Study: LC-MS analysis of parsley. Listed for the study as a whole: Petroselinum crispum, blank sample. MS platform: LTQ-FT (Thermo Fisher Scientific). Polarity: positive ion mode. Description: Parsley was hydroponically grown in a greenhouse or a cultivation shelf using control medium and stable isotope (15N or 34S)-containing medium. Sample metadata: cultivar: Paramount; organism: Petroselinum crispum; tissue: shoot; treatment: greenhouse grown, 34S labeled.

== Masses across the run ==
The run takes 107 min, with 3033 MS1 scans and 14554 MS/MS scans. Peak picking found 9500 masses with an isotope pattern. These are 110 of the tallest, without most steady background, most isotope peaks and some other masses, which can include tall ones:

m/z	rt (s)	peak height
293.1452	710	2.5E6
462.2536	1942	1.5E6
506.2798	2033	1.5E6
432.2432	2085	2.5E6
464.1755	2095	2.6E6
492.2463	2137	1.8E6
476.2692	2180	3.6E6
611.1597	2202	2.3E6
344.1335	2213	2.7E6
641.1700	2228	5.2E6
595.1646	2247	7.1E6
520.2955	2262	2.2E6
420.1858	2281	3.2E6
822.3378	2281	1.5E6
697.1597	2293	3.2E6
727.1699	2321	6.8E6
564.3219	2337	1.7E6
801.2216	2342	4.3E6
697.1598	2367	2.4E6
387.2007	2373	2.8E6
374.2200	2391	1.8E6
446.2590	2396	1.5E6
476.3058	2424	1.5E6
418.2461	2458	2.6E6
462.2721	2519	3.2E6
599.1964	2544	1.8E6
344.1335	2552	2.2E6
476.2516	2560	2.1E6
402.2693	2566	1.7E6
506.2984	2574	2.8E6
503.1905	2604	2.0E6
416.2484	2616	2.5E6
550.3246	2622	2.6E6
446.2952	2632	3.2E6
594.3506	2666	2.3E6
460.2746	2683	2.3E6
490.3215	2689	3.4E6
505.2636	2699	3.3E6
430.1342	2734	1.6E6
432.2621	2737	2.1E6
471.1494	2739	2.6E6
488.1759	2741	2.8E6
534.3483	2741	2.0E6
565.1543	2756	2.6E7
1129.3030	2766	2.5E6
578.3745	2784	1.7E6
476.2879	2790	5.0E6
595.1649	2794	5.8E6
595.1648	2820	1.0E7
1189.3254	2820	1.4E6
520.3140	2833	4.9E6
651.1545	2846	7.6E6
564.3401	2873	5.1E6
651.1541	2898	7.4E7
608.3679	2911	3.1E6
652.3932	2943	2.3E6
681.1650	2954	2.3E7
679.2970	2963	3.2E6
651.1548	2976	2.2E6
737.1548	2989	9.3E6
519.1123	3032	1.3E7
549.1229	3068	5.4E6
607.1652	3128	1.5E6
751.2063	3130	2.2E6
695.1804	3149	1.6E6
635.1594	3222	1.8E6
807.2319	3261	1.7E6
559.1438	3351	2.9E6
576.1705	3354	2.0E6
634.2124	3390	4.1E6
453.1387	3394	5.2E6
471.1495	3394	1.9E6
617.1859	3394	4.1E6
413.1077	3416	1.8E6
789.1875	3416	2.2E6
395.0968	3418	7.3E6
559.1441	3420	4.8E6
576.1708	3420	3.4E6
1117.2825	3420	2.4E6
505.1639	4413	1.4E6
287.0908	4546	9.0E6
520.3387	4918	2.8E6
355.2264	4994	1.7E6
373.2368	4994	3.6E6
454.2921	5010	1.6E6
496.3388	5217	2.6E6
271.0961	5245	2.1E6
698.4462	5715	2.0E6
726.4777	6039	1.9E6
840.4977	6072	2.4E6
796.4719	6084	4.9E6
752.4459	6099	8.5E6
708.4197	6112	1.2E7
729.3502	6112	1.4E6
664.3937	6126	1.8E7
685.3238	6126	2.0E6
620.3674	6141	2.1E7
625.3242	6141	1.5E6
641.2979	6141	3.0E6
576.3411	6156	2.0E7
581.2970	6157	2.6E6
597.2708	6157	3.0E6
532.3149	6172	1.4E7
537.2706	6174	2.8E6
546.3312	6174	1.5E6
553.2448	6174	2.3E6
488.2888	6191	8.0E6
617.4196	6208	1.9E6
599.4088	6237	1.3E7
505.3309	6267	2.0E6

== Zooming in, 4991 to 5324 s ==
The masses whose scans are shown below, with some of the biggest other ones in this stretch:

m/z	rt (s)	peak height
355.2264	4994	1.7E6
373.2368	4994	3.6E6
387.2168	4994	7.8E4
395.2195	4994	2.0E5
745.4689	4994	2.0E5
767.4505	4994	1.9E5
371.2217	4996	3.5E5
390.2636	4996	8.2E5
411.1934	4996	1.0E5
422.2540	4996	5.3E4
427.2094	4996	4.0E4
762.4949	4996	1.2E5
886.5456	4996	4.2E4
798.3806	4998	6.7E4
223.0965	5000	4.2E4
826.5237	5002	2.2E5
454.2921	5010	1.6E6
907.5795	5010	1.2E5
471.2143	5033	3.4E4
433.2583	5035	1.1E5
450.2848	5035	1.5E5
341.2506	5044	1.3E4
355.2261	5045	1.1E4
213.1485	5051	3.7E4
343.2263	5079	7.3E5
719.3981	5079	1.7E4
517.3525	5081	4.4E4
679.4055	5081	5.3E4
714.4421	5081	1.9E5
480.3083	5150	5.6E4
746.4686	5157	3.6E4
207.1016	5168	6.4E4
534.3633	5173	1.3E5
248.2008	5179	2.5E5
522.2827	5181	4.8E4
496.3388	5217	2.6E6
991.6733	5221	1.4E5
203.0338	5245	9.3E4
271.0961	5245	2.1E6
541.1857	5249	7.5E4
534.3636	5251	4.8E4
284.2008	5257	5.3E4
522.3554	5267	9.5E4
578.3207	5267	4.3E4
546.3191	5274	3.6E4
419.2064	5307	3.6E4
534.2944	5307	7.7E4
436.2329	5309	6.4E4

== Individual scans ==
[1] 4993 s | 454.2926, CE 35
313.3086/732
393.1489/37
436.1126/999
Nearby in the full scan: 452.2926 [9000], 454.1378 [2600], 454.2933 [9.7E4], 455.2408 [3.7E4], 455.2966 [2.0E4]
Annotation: Best ion formula, uncertain: C21H45NO7P+. Some main peaks are unassigned, so the spectrum may be mixed.

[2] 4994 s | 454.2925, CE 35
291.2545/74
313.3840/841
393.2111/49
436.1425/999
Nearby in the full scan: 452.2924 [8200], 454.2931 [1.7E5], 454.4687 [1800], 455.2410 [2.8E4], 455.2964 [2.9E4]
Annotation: Ion formula C21H45NO7P+; adduct and structure open. Some main peaks are unassigned, so the spectrum may be mixed.

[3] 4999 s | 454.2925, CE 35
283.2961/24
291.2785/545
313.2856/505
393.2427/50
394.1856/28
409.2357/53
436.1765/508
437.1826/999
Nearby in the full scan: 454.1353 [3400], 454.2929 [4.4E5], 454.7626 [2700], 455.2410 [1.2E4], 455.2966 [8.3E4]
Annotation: Best ion formula, uncertain: C21H45NO7P+. This scan alone may not settle the call. Some main peaks are unassigned, so the spectrum may be mixed.

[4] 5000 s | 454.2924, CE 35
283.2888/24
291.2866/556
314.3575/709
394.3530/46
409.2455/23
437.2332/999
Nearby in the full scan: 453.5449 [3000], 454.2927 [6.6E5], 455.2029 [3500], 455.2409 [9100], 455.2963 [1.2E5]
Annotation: Best ion formula, uncertain: C21H45NO7P+. This scan alone may not settle the call. Some main peaks are unassigned, so the spectrum may be mixed.

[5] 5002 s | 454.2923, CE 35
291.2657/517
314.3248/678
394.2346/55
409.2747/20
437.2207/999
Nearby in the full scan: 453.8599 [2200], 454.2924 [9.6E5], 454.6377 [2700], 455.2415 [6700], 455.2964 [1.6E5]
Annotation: Best ion formula, uncertain: C21H45NO7P+. This scan alone may not settle the call.

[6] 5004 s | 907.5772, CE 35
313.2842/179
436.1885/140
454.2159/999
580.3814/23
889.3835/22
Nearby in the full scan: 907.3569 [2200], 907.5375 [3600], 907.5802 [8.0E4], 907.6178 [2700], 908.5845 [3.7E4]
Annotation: Best ion formula, uncertain: C42H89N2O14P2+. This ion alone may not settle the call.

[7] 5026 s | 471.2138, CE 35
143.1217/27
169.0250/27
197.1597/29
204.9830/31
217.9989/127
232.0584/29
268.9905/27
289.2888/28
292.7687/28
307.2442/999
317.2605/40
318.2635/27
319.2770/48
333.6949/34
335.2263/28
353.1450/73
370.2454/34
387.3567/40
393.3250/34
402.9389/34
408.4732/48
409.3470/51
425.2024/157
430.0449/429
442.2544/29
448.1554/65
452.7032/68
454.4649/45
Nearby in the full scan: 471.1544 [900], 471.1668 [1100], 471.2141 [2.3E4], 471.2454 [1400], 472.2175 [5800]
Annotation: Best ion formula, uncertain: C25H36KO6+. This ion alone may not settle the call.

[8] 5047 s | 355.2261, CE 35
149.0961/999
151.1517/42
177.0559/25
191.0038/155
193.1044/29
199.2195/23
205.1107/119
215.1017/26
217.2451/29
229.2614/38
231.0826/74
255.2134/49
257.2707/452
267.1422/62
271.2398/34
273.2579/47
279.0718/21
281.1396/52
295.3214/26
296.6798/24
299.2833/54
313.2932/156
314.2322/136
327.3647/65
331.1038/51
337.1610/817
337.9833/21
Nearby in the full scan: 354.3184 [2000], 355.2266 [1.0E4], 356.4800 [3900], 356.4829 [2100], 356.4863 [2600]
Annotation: Best ion formula, uncertain: C23H31O3+. Some main peaks are unassigned, so the spectrum may be mixed.

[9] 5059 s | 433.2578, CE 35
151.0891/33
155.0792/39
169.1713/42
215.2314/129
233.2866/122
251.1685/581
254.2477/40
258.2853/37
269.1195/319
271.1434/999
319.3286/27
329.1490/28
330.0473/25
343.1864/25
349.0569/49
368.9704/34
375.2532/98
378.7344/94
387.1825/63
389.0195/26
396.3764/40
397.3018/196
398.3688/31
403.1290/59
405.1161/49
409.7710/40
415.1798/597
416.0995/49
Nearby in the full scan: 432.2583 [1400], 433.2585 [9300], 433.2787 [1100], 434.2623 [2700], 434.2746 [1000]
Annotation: This mass peaks at the same time as that of scan 7, and the two masses fit one molecule, C25H36O6, as [M+K]+ there and [M+H]+ here. So this ion is probably C25H37O6+.

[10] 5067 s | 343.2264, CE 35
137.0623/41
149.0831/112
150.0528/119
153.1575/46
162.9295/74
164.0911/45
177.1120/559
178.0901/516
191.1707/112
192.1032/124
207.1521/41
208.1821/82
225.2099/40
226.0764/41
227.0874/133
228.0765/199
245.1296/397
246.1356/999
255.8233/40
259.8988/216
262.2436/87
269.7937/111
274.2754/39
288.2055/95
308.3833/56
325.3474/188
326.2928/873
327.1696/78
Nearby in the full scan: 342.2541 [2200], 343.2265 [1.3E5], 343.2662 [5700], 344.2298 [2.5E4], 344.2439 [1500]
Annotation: Ion formula C22H31O3+; adduct and structure open. This scan alone may not settle the call. Some main peaks are unassigned, so the spectrum may be mixed.

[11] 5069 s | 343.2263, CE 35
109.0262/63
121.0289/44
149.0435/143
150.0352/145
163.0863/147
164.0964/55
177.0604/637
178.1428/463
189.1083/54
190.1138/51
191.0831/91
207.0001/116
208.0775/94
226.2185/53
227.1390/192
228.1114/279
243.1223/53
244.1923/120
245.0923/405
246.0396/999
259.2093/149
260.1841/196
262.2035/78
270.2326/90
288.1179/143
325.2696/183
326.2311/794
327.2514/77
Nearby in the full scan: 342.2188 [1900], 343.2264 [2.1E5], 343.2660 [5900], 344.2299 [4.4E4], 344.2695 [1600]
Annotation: Ion formula C22H31O3+; adduct and structure open. This scan alone may not settle the call. Some main peaks are unassigned, so the spectrum may be mixed.

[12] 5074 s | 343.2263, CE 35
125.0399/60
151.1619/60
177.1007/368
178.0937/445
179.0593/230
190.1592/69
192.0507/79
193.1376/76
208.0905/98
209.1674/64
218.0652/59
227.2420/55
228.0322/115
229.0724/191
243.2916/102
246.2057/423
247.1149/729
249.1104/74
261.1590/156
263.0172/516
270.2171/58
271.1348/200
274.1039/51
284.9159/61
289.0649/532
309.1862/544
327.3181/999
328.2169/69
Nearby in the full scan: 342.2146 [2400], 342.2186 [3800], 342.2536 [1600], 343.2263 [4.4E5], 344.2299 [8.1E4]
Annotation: Best ion formula, uncertain: C22H31O3+. Some main peaks are unassigned, so the spectrum may be mixed.

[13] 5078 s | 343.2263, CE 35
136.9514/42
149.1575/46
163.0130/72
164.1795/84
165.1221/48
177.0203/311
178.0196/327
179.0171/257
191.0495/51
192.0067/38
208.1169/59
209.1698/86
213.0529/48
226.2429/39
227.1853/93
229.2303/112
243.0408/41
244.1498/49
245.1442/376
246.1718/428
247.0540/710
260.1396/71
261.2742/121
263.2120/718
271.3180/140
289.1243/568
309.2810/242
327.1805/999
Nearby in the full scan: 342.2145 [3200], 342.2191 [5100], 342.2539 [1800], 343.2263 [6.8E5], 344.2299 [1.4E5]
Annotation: Ion formula C22H31O3+; adduct and structure open. This scan alone may not settle the call. Some main peaks are unassigned, so the spectrum may be mixed.

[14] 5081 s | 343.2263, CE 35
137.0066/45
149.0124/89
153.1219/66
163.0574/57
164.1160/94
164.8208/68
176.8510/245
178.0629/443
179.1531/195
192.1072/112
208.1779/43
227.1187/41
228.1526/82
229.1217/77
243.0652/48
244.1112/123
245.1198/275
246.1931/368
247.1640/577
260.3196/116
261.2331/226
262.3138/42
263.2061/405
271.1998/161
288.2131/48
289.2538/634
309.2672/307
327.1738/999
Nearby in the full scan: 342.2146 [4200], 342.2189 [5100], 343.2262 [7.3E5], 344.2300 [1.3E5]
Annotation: Best ion formula, uncertain: C22H31O3+. This scan alone may not settle the call. Some main peaks are unassigned, so the spectrum may be mixed.

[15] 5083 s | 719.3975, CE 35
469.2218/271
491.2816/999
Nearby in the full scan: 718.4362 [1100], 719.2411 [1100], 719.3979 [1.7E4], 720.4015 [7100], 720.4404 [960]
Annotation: Ranked ion formulas (unconfirmed): C37H60NaO12+, score 0.64. The first would be C37H60O12 as [M+Na]+. If C37H60NaO12+: assigned product ions: 491.2816 C22H44NaO10+, 469.2218 C25H34NaO7+.

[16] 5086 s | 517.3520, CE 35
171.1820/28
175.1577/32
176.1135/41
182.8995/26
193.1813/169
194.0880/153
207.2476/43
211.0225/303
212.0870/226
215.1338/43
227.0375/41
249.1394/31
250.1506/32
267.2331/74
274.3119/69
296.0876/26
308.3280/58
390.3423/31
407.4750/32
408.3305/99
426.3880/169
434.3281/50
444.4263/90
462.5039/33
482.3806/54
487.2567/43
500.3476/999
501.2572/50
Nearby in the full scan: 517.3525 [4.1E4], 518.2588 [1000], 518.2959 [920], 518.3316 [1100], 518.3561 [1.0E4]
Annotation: Best ion formula, uncertain: C31H49O6+.

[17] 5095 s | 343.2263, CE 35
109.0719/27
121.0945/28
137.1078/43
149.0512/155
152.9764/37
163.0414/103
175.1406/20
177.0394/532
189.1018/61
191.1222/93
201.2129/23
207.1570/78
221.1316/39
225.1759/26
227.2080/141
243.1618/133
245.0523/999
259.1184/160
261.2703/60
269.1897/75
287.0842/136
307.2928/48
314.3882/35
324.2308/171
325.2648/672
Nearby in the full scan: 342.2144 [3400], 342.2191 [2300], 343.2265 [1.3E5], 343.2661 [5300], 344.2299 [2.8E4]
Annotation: Best ion formula, uncertain: C22H31O3+. This scan alone may not settle the call. Some main peaks are unassigned, so the spectrum may be mixed.

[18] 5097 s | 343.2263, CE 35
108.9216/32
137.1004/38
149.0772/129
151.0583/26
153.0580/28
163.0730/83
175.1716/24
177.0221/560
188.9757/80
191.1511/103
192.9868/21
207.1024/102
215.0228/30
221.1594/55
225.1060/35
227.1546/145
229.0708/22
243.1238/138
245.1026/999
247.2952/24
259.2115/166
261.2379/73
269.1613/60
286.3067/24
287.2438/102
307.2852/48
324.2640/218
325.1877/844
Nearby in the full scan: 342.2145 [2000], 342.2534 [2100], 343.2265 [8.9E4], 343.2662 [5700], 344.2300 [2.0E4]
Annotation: Best ion formula, uncertain: C22H31O3+. This scan alone may not settle the call. Some main peaks are unassigned, so the spectrum may be mixed.

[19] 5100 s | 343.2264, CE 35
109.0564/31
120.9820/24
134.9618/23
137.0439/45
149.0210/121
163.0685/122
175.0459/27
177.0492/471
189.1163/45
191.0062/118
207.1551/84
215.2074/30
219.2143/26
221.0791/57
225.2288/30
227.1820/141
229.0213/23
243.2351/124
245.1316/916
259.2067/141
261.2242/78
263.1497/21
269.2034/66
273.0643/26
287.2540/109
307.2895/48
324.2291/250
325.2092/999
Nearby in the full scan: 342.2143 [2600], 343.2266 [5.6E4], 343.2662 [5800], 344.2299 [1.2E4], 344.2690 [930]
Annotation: Best ion formula, uncertain: C22H31O3+. Some main peaks are unassigned, so the spectrum may be mixed.

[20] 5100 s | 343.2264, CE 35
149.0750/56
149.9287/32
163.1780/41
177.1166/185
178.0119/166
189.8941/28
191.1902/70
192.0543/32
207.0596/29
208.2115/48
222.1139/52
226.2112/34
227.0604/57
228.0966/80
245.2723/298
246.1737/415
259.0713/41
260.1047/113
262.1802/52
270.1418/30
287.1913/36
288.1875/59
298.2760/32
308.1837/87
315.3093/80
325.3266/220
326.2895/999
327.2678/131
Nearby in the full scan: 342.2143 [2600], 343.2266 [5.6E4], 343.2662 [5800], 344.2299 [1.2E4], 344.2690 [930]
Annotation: Best ion formula, uncertain: C22H31O3+. This scan alone may not settle the call. Some main peaks are unassigned, so the spectrum may be mixed.

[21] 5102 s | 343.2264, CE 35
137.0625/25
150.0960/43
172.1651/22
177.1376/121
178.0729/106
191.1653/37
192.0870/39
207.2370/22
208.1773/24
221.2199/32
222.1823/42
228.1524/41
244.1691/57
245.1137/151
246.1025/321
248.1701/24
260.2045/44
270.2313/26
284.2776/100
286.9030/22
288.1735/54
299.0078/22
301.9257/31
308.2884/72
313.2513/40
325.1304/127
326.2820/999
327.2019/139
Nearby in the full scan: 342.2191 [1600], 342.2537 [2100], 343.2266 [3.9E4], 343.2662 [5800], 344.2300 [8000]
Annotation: Best ion formula, uncertain: C22H31O3+. This scan alone may not settle the call. Some main peaks are unassigned, so the spectrum may be mixed.

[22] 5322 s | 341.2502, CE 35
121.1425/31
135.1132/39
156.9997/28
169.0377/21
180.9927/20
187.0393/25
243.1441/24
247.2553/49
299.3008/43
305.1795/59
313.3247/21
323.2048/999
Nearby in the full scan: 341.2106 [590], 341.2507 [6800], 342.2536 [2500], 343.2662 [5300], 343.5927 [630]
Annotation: Best ion formula, uncertain: C20H37O2S+. This scan alone may not settle the call. Some main peaks are unassigned, so the spectrum may be mixed.

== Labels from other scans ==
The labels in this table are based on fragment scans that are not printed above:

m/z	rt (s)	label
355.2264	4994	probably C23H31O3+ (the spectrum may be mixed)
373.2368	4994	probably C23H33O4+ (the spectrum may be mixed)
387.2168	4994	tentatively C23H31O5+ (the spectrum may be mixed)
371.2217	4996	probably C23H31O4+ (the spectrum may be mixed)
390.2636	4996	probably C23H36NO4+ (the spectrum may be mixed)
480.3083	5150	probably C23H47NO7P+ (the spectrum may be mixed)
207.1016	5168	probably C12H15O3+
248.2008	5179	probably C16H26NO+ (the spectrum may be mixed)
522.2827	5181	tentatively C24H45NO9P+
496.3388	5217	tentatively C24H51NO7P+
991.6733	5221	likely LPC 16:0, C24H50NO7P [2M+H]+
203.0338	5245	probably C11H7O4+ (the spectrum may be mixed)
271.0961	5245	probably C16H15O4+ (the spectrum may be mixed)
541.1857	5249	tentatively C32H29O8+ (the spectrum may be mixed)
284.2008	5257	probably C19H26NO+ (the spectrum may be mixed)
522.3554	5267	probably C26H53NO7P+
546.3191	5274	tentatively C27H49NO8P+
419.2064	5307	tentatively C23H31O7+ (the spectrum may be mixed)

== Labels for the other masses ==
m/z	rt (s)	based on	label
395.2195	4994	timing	probably [M+Na]+ of the molecule that gives 373.2368 (C23H32O4)
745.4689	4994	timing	probably [2M+H]+ of the molecule that gives 373.2368 (C23H32O4)
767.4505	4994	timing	probably [2M+Na]+ of the molecule that gives 373.2368 (C23H32O4)
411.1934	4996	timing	probably [M+K]+ of the molecule that gives 373.2368 (C23H32O4)
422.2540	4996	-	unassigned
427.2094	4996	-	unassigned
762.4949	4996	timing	probably [2M+NH4]+ of the molecule that gives 373.2368 (C23H32O4)
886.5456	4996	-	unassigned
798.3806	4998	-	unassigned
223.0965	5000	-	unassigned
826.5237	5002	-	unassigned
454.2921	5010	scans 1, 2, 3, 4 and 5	tentatively C21H45NO7P+ (the spectrum may be mixed)
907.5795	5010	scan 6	tentatively C42H89N2O14P2+
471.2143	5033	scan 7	tentatively C25H36KO6+, which with 433.2583 and 450.2848 fits [M+K]+ of C25H36O6
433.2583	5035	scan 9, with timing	probably [M+H]+ of the molecule that gives 471.2143 (tentatively C25H36O6)
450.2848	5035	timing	probably [M+NH4]+ of the molecule that gives 471.2143 (tentatively C25H36O6)
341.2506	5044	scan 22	tentatively C20H37O2S+ (the spectrum may be mixed)
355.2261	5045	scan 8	tentatively C23H31O3+ (the spectrum may be mixed)
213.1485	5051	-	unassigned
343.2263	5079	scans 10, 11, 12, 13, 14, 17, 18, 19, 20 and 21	probably C22H31O3+ (the spectrum may be mixed)
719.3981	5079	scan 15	unassigned
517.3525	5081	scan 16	tentatively C31H49O6+
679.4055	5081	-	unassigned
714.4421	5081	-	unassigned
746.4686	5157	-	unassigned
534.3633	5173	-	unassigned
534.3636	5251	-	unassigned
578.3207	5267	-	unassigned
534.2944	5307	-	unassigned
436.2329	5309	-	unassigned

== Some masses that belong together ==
- At 4994 s, 6 masses probably come from one molecule, C23H32O4: 373.2368 [M+H]+, 395.2195 [M+Na]+, 411.1934 [M+K]+, 745.4689 [2M+H]+, 767.4505 [2M+Na]+ and 762.4949 [2M+NH4]+.
- At 5033 s, 3 masses probably come from one molecule, C25H36O6: 471.2143 [M+K]+, 433.2583 [M+H]+ and 450.2848 [M+NH4]+.